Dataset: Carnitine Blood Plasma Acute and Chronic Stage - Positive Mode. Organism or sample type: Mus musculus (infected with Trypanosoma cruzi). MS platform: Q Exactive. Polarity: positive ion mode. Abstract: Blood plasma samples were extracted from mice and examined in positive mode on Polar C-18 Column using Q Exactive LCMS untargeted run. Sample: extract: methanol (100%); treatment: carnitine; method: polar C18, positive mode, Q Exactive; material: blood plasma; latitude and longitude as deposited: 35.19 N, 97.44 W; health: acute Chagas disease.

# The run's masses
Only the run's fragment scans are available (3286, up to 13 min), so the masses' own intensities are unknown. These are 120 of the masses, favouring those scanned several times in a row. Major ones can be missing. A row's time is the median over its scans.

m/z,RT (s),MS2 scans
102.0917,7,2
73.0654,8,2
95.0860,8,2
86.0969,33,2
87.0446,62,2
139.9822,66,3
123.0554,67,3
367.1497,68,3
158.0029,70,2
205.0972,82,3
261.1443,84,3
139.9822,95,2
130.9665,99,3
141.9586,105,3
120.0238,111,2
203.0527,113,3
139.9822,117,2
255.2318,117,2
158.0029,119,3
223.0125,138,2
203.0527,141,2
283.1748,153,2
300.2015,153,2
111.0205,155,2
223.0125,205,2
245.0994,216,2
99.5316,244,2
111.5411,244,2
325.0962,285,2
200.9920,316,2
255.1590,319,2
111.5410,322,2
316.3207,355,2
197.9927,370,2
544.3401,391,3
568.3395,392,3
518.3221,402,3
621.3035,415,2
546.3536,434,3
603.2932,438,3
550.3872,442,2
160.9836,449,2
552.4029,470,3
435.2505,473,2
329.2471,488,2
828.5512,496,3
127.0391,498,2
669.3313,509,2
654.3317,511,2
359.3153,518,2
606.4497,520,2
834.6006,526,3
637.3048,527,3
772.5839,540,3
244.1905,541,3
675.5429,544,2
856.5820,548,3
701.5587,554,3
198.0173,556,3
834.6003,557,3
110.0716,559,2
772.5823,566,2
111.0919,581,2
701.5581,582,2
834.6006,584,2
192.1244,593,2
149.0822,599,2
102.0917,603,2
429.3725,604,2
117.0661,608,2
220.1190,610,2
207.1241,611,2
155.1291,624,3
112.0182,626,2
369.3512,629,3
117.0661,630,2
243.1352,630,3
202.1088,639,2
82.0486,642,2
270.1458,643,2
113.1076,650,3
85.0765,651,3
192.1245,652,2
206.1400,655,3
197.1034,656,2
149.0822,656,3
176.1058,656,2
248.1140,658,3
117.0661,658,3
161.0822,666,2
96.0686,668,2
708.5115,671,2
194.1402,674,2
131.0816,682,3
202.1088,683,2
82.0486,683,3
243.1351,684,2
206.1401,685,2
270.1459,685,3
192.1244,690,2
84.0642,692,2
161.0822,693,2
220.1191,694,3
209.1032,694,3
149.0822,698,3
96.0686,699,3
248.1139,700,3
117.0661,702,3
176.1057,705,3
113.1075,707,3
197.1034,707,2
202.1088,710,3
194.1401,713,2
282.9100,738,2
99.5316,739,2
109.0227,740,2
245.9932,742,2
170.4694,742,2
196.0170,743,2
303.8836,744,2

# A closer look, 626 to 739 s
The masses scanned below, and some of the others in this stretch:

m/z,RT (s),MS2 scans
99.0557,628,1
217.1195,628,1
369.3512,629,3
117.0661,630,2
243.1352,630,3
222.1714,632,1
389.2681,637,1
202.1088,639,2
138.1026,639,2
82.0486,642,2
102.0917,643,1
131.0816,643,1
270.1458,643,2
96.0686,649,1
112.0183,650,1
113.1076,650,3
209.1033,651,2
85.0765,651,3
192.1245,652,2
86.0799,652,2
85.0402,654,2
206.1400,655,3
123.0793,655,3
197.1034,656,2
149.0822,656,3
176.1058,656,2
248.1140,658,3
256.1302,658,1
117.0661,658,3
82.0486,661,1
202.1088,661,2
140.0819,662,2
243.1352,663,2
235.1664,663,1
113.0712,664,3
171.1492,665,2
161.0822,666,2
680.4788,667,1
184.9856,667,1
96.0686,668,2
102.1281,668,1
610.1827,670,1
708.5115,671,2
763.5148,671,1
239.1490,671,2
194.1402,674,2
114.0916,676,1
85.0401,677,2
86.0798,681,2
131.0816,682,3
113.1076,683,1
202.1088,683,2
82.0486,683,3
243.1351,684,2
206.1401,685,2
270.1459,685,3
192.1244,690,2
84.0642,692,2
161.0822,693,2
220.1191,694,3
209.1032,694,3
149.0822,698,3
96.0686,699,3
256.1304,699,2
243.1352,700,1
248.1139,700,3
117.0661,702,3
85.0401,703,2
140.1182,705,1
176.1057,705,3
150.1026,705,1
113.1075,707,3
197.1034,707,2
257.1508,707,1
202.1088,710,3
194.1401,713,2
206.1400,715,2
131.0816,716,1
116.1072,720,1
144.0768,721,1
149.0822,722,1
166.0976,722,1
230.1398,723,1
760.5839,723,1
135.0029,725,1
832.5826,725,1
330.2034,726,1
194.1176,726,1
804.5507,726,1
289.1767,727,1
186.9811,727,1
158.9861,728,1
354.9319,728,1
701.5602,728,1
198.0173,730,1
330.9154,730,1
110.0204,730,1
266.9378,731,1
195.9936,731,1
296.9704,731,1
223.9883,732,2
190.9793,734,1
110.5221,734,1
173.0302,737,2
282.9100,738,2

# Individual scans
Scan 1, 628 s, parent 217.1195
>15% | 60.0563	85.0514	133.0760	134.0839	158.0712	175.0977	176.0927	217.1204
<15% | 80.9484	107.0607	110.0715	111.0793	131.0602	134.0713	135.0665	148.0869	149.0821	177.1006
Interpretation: Likely formula C10H12N6 ([M+H]+, ion C10H13N6+).
Candidates for C10H12N6 [M+H]+, with the chance of each: 0.10 2-N-(4-methylphenyl)-1,3,5-triazine-2,4,6-triamine, Cc1ccc(Nc2nc(N)nc(N)n2)cc1; 0.04 2-N-(3-methylphenyl)-1,3,5-triazine-2,4,6-triamine, Cc1cccc(Nc2nc(N)nc(N)n2)c1; 0.86 none of these
Annotated peaks: 107.0607: C6H7N2+; 110.0715: C5H8N3+; 131.0602: C8H7N2+ (C2H6N4 lost); 133.0760: C8H9N2+ (C2H4N4 lost); 134.0713: C7H8N3+ (C3H5N3 lost); 134.0839: C8H10N2+•; 135.0665: C6H7N4+ (C4H6N2 lost); 148.0869: C8H10N3+ (C2H3N3 lost); 149.0821: C7H9N4+ (C3H4N2 lost); 158.0712: C9H8N3+ (CH5N3 lost); 175.0977: C9H11N4+ (CH2N2 lost); 176.0927: C8H10N5+ (C2H3N lost); 217.1204: C10H13N6+ precursor

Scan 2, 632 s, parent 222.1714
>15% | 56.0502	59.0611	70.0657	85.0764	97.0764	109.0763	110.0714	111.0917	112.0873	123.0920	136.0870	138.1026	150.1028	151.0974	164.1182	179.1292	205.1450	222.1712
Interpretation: Likely formula C11H19N5 ([M+H]+, ion C11H20N5+). A better scan would help confirm this.
Annotated peaks: 56.0502: C3H6N+; 59.0611: C2H7N2+; 70.0657: C4H8N+; 85.0764: C4H9N2+; 97.0764: C5H9N2+; 109.0763: C6H9N2+; 110.0714: C5H8N3+; 111.0917: C6H11N2+; 112.0873: C5H10N3+; 123.0920: C7H11N2+ (C4H9N3 lost); 136.0870: C7H10N3+ (C4H10N2 lost); 138.1026: C7H12N3+ (C4H8N2 lost); 150.1028: C8H12N3+ (C3H8N2 lost); 151.0974: C7H11N4+ (C4H9N lost); 164.1182: C9H14N3+ (C2H6N2 lost); 179.1292: C9H15N4+ (C2H5N lost); 205.1450: C11H17N4+ (NH3 lost); 222.1712: C11H20N5+ precursor

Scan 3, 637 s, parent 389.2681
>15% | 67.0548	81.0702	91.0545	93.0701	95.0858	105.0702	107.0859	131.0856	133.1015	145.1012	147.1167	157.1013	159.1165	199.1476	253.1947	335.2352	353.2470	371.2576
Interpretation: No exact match. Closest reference: Gitoxigenin, CC12CCC(O)CC1CCC1C2CCC2(C)C(C3=CC(=O)OC3)C(O)CC12O ([M+H-H2O]+ 373.2373), shifted by +16.0313 (+CH4). That gives C24H37O4+. The scaffold is a hypothesis.
Annotated peaks: 67.0548: C5H7+; 81.0702: C6H9+; 91.0545: C7H7+; 93.0701: C7H9+; 95.0858: C7H11+; 105.0702: C8H9+; 107.0859: C8H11+; 131.0856: C10H11+; 133.1015: C10H13+; 145.1012: C11H13+; 147.1167: C11H15+; 157.1013: C12H13+; 159.1165: C12H15+; 353.2470: C24H33O2+ (2 H2O lost); 371.2576: C24H35O3+ (H2O lost)

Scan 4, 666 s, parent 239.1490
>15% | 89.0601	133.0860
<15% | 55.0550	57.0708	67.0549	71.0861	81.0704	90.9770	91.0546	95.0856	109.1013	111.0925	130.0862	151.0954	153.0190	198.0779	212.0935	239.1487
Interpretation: [M+H]+ of C10H22O6, probably pentaethylene glycol, OCCOCCOCCOCCOCCO.
Candidates for C10H22O6 [M+H]+, with the chance of each: 0.88 pentaethylene glycol, OCCOCCOCCOCCOCCO; 0.12 none of these
Annotated peaks: 55.0550: C4H7+; 57.0708: C4H9+; 67.0549: C5H7+; 81.0704: C6H9+; 89.0601: C4H9O2+ from *CCOCCO; 133.0860: C6H13O3+ from *CCOCCOCCO; 239.1487: C10H23O6+ precursor

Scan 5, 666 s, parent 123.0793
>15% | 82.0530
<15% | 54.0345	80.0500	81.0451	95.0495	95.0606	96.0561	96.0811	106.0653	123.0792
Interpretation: By mass alone: 95.0495 C6H7O+, 81.0451 C4H5N2+.

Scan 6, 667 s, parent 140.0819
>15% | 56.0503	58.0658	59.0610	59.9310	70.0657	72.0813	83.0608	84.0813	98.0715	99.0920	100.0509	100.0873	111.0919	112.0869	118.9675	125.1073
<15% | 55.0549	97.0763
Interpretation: Ion formula probably C6H10N3O+.
Annotated peaks: 55.0549: C4H7+ (C2H3N3O lost); 56.0503: C3H6N+ (C3H4N2O lost); 58.0658: C3H8N+ (C3H2N2O lost); 59.0610: C2H7N2+ (C4H3NO lost); 70.0657: C4H8N+ (C2H2N2O lost); 72.0813: C4H10N+ (C2N2O lost); 83.0608: C4H7N2+ (C2H3NO lost); 84.0813: C5H10N+ (CN2O lost); 97.0763: C5H9N2+ (HNCO lost); 98.0715: C4H8N3+ (C2H2O lost); 100.0509: C3H6N3O+ (C3H4 lost); 112.0869: C5H10N3+ (CO lost)

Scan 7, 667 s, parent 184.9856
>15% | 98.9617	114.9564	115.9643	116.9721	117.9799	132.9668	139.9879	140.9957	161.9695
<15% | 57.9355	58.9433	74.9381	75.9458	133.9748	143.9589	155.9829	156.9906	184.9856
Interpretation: Reads as inorganic or metal-containing ion.

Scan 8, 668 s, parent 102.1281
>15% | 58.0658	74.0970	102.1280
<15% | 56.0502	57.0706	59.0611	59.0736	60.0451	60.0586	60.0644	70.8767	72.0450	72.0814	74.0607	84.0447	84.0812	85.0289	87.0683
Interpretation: Tentatively Triethylamine, CCN(CC)CC (C6H15N, [M+H]+).
Candidates for C6H15N [M+H]+, with the chance of each: 0.58 Triethylamine, CCN(CC)CC; 0.04 N,N-dimethylbutylamine, CCCCN(C)C; 0.03 hexylamine, CCCCCCN; 0.35 none of these
Annotated peaks: 57.0706: C4H9+ (C2H7N lost); 58.0658: C3H8N+ (C3H8 lost); 72.0814: C4H10N+ (C2H6 lost); 74.0970: C4H12N+ (C2H4 lost); 102.1280: C6H16N+ precursor

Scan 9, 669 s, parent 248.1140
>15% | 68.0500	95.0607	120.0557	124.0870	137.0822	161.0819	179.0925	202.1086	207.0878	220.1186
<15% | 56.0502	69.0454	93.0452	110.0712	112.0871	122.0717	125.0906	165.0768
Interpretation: Ion formula probably C11H14N5O2+.
Annotated peaks: 56.0502: C3H6N+; 68.0500: C4H6N+; 69.0454: C3H5N2+; 93.0452: C5H5N2+; 95.0607: C5H7N2+; 110.0712: C5H8N3+; 112.0871: C5H10N3+; 120.0557: C6H6N3+; 122.0717: C6H8N3+; 124.0870: C6H10N3+; 137.0822: C6H9N4+; 161.0819: C8H9N4+ (C3H5NO2 lost); 165.0768: C7H9N4O+ (C4H5NO lost); 179.0925: C8H11N4O+ (C3H3NO lost); 202.1086: C10H12N5+ (CH2O2 lost); 207.0878: C9H11N4O2+ (C2H3N lost)

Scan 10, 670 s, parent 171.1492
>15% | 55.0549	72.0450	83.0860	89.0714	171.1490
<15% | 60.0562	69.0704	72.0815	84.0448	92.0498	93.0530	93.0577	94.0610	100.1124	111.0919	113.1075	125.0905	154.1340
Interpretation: Likely formula C9H18N2O ([M+H]+, ion C9H19N2O+).
Candidates for C9H18N2O [M+H]+, with the chance of each: 0.27 3-Cyclohexyl-1,1-dimethylurea, CN(C)C(=O)NC1CCCCC1; 0.73 none of these
Annotated peaks: 55.0549: C4H7+; 72.0450: C3H6NO+ (C6H13N lost); 72.0815: C4H10N+ (C5H9NO lost); 83.0860: C6H11+ (C3H8N2O lost); 89.0714: C3H9N2O+ (C6H10 lost); 100.1124: C6H14N+ (C3H5NO lost); 111.0919: C6H11N2+ (C3H8O lost); 113.1075: C6H13N2+ (C3H6O lost); 171.1490: C9H19N2O+ precursor

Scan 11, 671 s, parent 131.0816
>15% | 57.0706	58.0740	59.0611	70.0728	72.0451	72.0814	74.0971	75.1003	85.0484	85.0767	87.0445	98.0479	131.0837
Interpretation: Likely formula C5H10N2O2 ([M+H]+, ion C5H11N2O2+).
Annotated peaks: 57.0706: C4H9+ (CH2N2O2 lost); 59.0611: C2H7N2+ (C3H4O2 lost); 72.0451: C3H6NO+ (C2H5NO lost); 72.0814: C4H10N+ (CHNO2 lost); 85.0767: C4H9N2+ (CH2O2 lost); 87.0445: C4H7O2+ (CH4N2 lost)

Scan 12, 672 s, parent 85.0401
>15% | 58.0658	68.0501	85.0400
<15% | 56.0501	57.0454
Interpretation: By mass alone: 57.0454 C2H5N2+.

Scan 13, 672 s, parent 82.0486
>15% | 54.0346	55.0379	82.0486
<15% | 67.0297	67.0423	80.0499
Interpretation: Precursor loses HCN to 55.0379.

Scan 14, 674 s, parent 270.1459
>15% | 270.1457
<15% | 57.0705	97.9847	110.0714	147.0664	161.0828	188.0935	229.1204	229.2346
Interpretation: Ion formula probably C13H16N7+. A better scan would help confirm this.
Annotated peaks: 57.0705: C4H9+; 110.0714: C5H8N3+; 147.0664: C7H7N4+; 161.0828: C8H9N4+; 188.0935: C9H10N5+ (C4H6N2 lost); 229.1204: C11H13N6+ (C2H3N lost); 270.1457: C13H16N7+ precursor

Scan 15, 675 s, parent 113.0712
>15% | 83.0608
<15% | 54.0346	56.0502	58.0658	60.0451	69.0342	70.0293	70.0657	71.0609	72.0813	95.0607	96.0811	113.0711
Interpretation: Likely formula C5H8N2O ([M+H]+, ion C5H9N2O+).
Annotated peaks: 54.0346: C3H4N+ (C2H5NO lost); 60.0451: C2H6NO+ (C3H3N lost); 70.0657: C4H8N+ (HNCO lost); 83.0608: C4H7N2+ (CH2O lost); 113.0711: C5H9N2O+ precursor

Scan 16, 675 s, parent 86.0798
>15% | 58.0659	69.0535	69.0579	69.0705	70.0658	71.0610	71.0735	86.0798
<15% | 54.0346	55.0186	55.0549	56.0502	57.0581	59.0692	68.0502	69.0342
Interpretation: Precursor loses NH3 to 69.0535.

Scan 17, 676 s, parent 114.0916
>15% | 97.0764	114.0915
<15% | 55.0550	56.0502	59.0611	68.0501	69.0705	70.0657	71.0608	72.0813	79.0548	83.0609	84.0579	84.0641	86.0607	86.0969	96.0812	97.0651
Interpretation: Composition C6H12NO+; not identified further.
Annotated peaks: 55.0550: C4H7+ (C2H5NO lost); 56.0502: C3H6N+ (C3H6O lost); 68.0501: C4H6N+ (C2H6O lost); 69.0705: C5H9+ (CH3NO lost); 70.0657: C4H8N+ (C2H4O lost); 72.0813: C4H10N+ (C2H2O lost); 79.0548: C6H7+ (H2O + NH3 lost); 86.0607: C4H8NO+ (C2H4 lost); 86.0969: C5H12N+ (CO lost); 96.0812: C6H10N+ (H2O lost); 97.0651: C6H9O+ (NH3 lost); 114.0915: C6H12NO+ precursor

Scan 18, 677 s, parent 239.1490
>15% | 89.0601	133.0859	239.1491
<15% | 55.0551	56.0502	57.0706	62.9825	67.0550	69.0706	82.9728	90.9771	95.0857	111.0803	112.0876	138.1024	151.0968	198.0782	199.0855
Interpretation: [M+H]+ of C10H22O6, probably pentaethylene glycol, OCCOCCOCCOCCOCCO.
Candidates for C10H22O6 [M+H]+, with the chance of each: 0.87 pentaethylene glycol, OCCOCCOCCOCCOCCO; 0.13 none of these
Annotated peaks: 55.0551: C4H7+; 57.0706: C4H9+; 67.0550: C5H7+; 69.0706: C5H9+; 89.0601: C4H9O2+ from *CCOCCO; 95.0857: C7H11+; 133.0859: C6H13O3+ from *CCOCCOCCO; 151.0968: C6H15O4+ from *OCCOCCOCCO; 239.1491: C10H23O6+ precursor

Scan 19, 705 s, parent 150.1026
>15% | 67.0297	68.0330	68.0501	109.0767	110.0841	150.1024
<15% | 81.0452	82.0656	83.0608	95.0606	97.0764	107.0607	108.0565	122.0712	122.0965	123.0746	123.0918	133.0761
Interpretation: Composition C8H12N3+; not identified further.
Annotated peaks: 67.0297: C3H3N2+ (C5H9N lost); 68.0501: C4H6N+ (C4H6N2 lost); 81.0452: C4H5N2+ (C4H7N lost); 82.0656: C5H8N+ (C3H4N2 lost); 83.0608: C4H7N2+ (C4H5N lost); 95.0606: C5H7N2+ (C3H5N lost); 97.0764: C5H9N2+ (C3H3N lost); 107.0607: C6H7N2+ (C2H5N lost); 108.0565: C5H6N3+ (C3H6 lost); 109.0767: C6H9N2+ (C2H3N lost); 122.0712: C6H8N3+ (C2H4 lost); 123.0918: C7H11N2+ (HCN lost); 133.0761: C8H9N2+ (NH3 lost); 150.1024: C8H12N3+ precursor

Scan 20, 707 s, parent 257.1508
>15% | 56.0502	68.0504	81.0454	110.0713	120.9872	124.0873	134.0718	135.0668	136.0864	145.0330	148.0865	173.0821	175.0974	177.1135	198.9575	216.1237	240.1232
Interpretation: Composition C13H17N6+; not identified further. This ion alone may not settle the call.
Annotated peaks: 56.0502: C3H6N+; 68.0504: C4H6N+; 81.0454: C4H5N2+; 110.0713: C5H8N3+; 124.0873: C6H10N3+; 134.0718: C7H8N3+; 135.0668: C6H7N4+; 136.0864: C7H10N3+; 148.0865: C8H10N3+; 173.0821: C9H9N4+ (C4H8N2 lost); 175.0974: C9H11N4+ (C4H6N2 lost)

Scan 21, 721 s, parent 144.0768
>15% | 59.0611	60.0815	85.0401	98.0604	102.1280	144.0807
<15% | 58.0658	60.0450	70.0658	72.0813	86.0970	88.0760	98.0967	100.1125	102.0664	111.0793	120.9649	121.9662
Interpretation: Ion formula probably C5H10N3O2+.
Annotated peaks: 58.0658: C3H8N+ (C2H2N2O2 lost); 59.0611: C2H7N2+ (C3H3NO2 lost); 60.0450: C2H6NO+ (C3H4N2O lost); 60.0815: C3H10N+ (C2N2O2 lost); 70.0658: C4H8N+ (CH2N2O2 lost); 72.0813: C4H10N+ (CN2O2 lost); 85.0401: C3H5N2O+ (C2H5NO lost); 88.0760: C4H10NO+ (CN2O lost); 102.0664: C3H8N3O+ (C2H2O lost)

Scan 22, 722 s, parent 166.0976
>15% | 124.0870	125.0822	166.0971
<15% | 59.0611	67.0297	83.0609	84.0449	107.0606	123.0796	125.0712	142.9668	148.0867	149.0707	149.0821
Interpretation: Likely formula C8H11N3O ([M+H]+, ion C8H12N3O+).
Candidates for C8H11N3O [M+H]+, with the chance of each: 0.09 N-(2,5-dimethylpyrimidin-4-yl)acetamide, CC(=O)Nc1nc(C)ncc1C (in silico); 0.04 CC(=O)Nc1cnc(C)nc1C (in silico); 0.04 CC(=O)Nc1nc(C)cnc1C (in silico); 0.83 none of these
Annotated peaks: 67.0297: C3H3N2+ (C5H9NO lost); 83.0609: C4H7N2+ (C4H5NO lost); 84.0449: C4H6NO+ (C4H6N2 lost); 107.0606: C6H7N2+ (C2H5NO lost); 124.0870: C6H10N3+ (C2H2O lost); 125.0712: C6H9N2O+ (C2H3N lost); 148.0867: C8H10N3+ (H2O lost); 149.0707: C8H9N2O+ (NH3 lost); 166.0971: C8H12N3O+ precursor

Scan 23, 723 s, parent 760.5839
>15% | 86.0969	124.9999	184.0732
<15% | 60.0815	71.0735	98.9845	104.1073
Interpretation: Level 3: PC 34:1 | C42H82NO8P | [M+H]+. Only the total of carbons and double bonds is known.
Annotated peaks: 60.0815: C3H10N+; 86.0969: C5H12N+; 124.9999: C2H6O4P+; 184.0732: C5H15NO4P+

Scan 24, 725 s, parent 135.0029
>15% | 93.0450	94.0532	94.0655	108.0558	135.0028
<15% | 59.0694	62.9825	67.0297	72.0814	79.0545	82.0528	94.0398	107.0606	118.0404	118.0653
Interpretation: No confident match or formula.

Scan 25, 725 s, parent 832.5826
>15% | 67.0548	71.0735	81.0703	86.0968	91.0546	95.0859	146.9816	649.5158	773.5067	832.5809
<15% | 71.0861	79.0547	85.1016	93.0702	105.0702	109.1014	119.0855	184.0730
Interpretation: Likely formula C46H84NO8P ([M+Na]+, ion C46H84NNaO8P+). Class: Glycerophospholipids.
Annotated peaks: 67.0548: C5H7+; 71.0861: C5H11+; 79.0547: C6H7+; 81.0703: C6H9+; 85.1016: C6H13+; 86.0968: C5H12N+; 91.0546: C7H7+; 93.0702: C7H9+; 95.0859: C7H11+; 105.0702: C8H9+; 109.1014: C8H13+; 119.0855: C9H11+; 146.9816: C2H5NaO4P+; 832.5809: C46H84NNaO8P+ precursor

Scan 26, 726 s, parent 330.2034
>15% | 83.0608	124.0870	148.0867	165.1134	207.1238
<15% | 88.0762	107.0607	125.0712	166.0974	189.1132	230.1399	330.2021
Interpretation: Ion formula probably C16H24N7O+. This ion alone may not settle the call.
Annotated peaks: 83.0608: C4H7N2+; 107.0607: C6H7N2+; 124.0870: C6H10N3+; 125.0712: C6H9N2O+; 148.0867: C8H10N3+; 165.1134: C8H13N4+; 166.0974: C8H12N3O+; 207.1238: C10H15N4O+; 230.1399: C12H16N5+; 330.2021: C16H24N7O+ precursor

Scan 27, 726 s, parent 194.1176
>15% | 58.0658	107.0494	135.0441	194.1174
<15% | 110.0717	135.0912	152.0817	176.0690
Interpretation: Tentatively (4-carboxyphenyl)methyl-trimethylazanium, C[N+](C)(C)Cc1ccc(C(=O)O)cc1 or a related isomer (C11H16NO2, [M]+).
Candidates for C11H16NO2 [M]+, with the chance of each: 0.35 (4-carboxyphenyl)methyl-trimethylazanium, C[N+](C)(C)Cc1ccc(C(=O)O)cc1; 0.06 (3-carboxyphenyl)methyl-trimethylazanium, C[N+](C)(C)Cc1cccc(C(=O)O)c1; 0.59 none of these
Annotated peaks: 58.0658: C3H8N+; 107.0494: C7H7O+ (C4H9NO lost); 135.0441: C8H7O2+ (C3H9N lost); 194.1174: C11H16NO2+ precursor

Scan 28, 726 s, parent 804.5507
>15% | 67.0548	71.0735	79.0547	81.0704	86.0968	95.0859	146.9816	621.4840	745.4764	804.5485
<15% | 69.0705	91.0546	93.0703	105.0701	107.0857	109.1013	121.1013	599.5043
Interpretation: Comes out with scan 23, and the two masses fit one molecule, C42H82NO8P, as [M+H]+ there and [M+2Na-H]+ here. Without that clue: A weak lead: PC 36:4, C44H80NO8P, [M+Na]+.
Annotated peaks: 67.0548: C5H7+; 69.0705: C5H9+; 79.0547: C6H7+; 81.0704: C6H9+; 86.0968: C5H12N+; 91.0546: C7H7+; 93.0703: C7H9+; 95.0859: C7H11+; 105.0701: C8H9+; 107.0857: C8H11+; 109.1013: C8H13+; 121.1013: C9H13+; 146.9816: C2H5NaO4P+; 804.5485: C44H80NNaO8P+ precursor

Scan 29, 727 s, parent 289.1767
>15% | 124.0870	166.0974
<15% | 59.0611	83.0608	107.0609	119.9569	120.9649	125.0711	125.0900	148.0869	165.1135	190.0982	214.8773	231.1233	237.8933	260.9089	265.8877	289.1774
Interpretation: Likely formula C14H20N6O ([M+H]+, ion C14H21N6O+). A better scan would help confirm this.
Annotated peaks: 83.0608: C4H7N2+; 124.0870: C6H10N3+; 125.0711: C6H9N2O+; 148.0869: C8H10N3+; 165.1135: C8H13N4+; 166.0974: C8H12N3O+; 289.1774: C14H21N6O+ precursor

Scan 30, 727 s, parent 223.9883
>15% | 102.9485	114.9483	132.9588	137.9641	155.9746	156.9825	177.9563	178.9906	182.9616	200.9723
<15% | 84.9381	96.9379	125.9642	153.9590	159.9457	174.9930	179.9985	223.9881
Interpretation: Reads as inorganic or metal-containing ion.

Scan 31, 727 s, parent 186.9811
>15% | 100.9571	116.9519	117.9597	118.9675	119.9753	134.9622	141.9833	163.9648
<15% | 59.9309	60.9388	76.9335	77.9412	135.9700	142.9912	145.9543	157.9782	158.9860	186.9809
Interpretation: Reads as inorganic or metal-containing ion.

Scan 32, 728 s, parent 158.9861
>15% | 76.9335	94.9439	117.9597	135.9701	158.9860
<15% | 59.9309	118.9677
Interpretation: Reads as inorganic or metal-containing ion.

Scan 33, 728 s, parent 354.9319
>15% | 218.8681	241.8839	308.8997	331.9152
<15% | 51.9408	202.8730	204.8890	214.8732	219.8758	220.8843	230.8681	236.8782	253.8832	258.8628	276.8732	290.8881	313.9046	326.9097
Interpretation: Reads as inorganic or metal-containing ion.

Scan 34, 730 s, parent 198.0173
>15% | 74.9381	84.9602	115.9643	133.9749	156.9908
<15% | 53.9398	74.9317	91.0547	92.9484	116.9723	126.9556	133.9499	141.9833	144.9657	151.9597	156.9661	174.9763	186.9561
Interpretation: Reads as inorganic or metal-containing ion.

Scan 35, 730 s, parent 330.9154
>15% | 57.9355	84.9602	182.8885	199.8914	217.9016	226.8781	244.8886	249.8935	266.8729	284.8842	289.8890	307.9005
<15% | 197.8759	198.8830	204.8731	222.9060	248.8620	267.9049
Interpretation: Reads as inorganic or metal-containing ion.

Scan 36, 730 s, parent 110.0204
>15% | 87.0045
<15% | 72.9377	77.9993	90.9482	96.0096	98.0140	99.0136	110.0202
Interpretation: Reads as inorganic or metal-containing ion. A better scan would help confirm this.

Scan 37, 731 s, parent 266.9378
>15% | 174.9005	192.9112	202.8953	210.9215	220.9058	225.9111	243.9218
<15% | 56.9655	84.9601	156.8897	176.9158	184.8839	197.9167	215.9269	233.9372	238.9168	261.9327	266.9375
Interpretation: Reads as inorganic or metal-containing ion.

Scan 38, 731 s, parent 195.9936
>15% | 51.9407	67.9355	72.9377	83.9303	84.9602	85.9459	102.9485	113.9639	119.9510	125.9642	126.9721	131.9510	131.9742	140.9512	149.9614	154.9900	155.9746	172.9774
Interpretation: Reads as inorganic or metal-containing ion.

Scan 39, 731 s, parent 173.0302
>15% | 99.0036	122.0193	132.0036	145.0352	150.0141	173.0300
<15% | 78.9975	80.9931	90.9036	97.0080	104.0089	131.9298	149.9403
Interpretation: Reads as inorganic or metal-containing ion. A better scan would help confirm this.

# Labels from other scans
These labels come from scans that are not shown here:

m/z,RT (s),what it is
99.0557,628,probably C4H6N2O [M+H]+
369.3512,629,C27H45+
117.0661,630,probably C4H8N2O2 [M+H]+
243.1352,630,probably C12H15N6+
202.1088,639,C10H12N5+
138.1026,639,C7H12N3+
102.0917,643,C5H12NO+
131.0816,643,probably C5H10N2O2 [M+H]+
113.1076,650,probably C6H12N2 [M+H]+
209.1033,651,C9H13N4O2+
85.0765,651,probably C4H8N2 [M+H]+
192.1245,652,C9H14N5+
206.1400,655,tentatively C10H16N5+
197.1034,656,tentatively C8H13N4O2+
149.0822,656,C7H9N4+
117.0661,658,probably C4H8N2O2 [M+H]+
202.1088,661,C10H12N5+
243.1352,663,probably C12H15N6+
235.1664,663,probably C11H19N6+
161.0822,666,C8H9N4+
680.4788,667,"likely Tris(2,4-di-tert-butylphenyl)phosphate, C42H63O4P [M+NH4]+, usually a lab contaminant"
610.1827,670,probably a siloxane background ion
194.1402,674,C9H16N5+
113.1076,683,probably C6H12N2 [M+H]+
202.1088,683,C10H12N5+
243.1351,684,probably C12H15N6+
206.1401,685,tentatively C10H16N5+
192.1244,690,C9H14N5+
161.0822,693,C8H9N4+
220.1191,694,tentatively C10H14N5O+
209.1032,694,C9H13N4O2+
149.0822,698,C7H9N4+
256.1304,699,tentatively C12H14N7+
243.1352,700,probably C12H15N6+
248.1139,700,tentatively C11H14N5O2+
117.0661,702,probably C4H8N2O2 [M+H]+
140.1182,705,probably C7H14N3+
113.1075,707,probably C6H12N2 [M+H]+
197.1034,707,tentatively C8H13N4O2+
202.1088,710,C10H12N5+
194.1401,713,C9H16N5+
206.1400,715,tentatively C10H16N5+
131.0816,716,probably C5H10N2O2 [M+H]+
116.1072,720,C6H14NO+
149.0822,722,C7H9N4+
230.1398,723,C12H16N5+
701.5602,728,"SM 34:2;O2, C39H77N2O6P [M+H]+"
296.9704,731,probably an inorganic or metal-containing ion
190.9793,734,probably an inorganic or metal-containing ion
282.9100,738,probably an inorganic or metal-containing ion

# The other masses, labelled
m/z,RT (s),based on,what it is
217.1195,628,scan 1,probably C10H12N6 [M+H]+
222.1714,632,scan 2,probably C11H19N5 [M+H]+
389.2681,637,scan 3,C24H37O4+
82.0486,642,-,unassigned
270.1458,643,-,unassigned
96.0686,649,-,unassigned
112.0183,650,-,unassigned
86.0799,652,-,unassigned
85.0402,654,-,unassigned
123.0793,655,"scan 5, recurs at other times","unassigned (perhaps background, or a peak's tail)"
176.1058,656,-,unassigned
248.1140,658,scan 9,tentatively C11H14N5O2+
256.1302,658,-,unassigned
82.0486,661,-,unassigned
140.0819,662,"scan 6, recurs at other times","tentatively C6H10N3O+ (perhaps background, or a peak's tail)"
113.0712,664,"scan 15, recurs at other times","probably C5H8N2O [M+H]+ (perhaps background, or a peak's tail)"
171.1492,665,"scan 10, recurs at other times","probably C9H18N2O [M+H]+ (perhaps background, or a peak's tail)"
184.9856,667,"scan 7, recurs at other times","probably an inorganic or metal-containing ion (perhaps background, or a peak's tail)"
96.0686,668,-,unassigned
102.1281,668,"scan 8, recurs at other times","tentatively Triethylamine, C6H15N [M+H]+, usually a lab contaminant (perhaps background, or a peak's tail)"
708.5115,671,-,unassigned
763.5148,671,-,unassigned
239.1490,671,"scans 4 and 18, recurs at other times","likely pentaethylene glycol, C10H22O6 [M+H]+, usually a lab contaminant (perhaps background, or a peak's tail)"
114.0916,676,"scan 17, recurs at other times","C6H12NO+ (perhaps background, or a peak's tail)"
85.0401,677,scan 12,unassigned
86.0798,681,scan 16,unassigned
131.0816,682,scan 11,probably C5H10N2O2 [M+H]+
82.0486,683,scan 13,unassigned
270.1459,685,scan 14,tentatively C13H16N7+
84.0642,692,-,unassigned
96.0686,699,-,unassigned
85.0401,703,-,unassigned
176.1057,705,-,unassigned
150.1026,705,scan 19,C8H12N3+
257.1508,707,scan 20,probably C13H17N6+
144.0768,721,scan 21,tentatively C5H10N3O2+
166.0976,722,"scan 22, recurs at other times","probably C8H11N3O [M+H]+ (perhaps background, or a peak's tail)"
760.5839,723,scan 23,"PC 34:1, C42H82NO8P [M+H]+"
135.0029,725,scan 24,unassigned
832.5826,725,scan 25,probably C46H84NO8P [M+Na]+
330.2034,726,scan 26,tentatively C16H24N7O+
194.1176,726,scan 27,"tentatively (4-carboxyphenyl)methyl-trimethylazanium or an isomer, C11H16NO2 [M]+, usually a lab contaminant"
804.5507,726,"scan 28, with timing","tentatively PC 36:4, C44H80NO8P [M+Na]+, though it may just be [M+2Na-H]+ of the molecule that gives 760.5839 (PC 34:1)"
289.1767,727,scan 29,probably C14H20N6O [M+H]+
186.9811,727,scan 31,probably an inorganic or metal-containing ion
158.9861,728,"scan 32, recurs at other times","probably an inorganic or metal-containing ion (perhaps background, or a peak's tail)"
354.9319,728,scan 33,probably an inorganic or metal-containing ion
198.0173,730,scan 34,probably an inorganic or metal-containing ion
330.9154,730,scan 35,probably an inorganic or metal-containing ion
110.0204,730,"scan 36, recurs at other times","probably an inorganic or metal-containing ion (perhaps background, or a peak's tail)"
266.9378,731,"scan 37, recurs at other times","probably an inorganic or metal-containing ion (perhaps background, or a peak's tail)"
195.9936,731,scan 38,probably an inorganic or metal-containing ion
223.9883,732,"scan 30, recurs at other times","probably an inorganic or metal-containing ion (perhaps background, or a peak's tail)"
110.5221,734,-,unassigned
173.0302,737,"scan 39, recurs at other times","probably an inorganic or metal-containing ion (perhaps background, or a peak's tail)"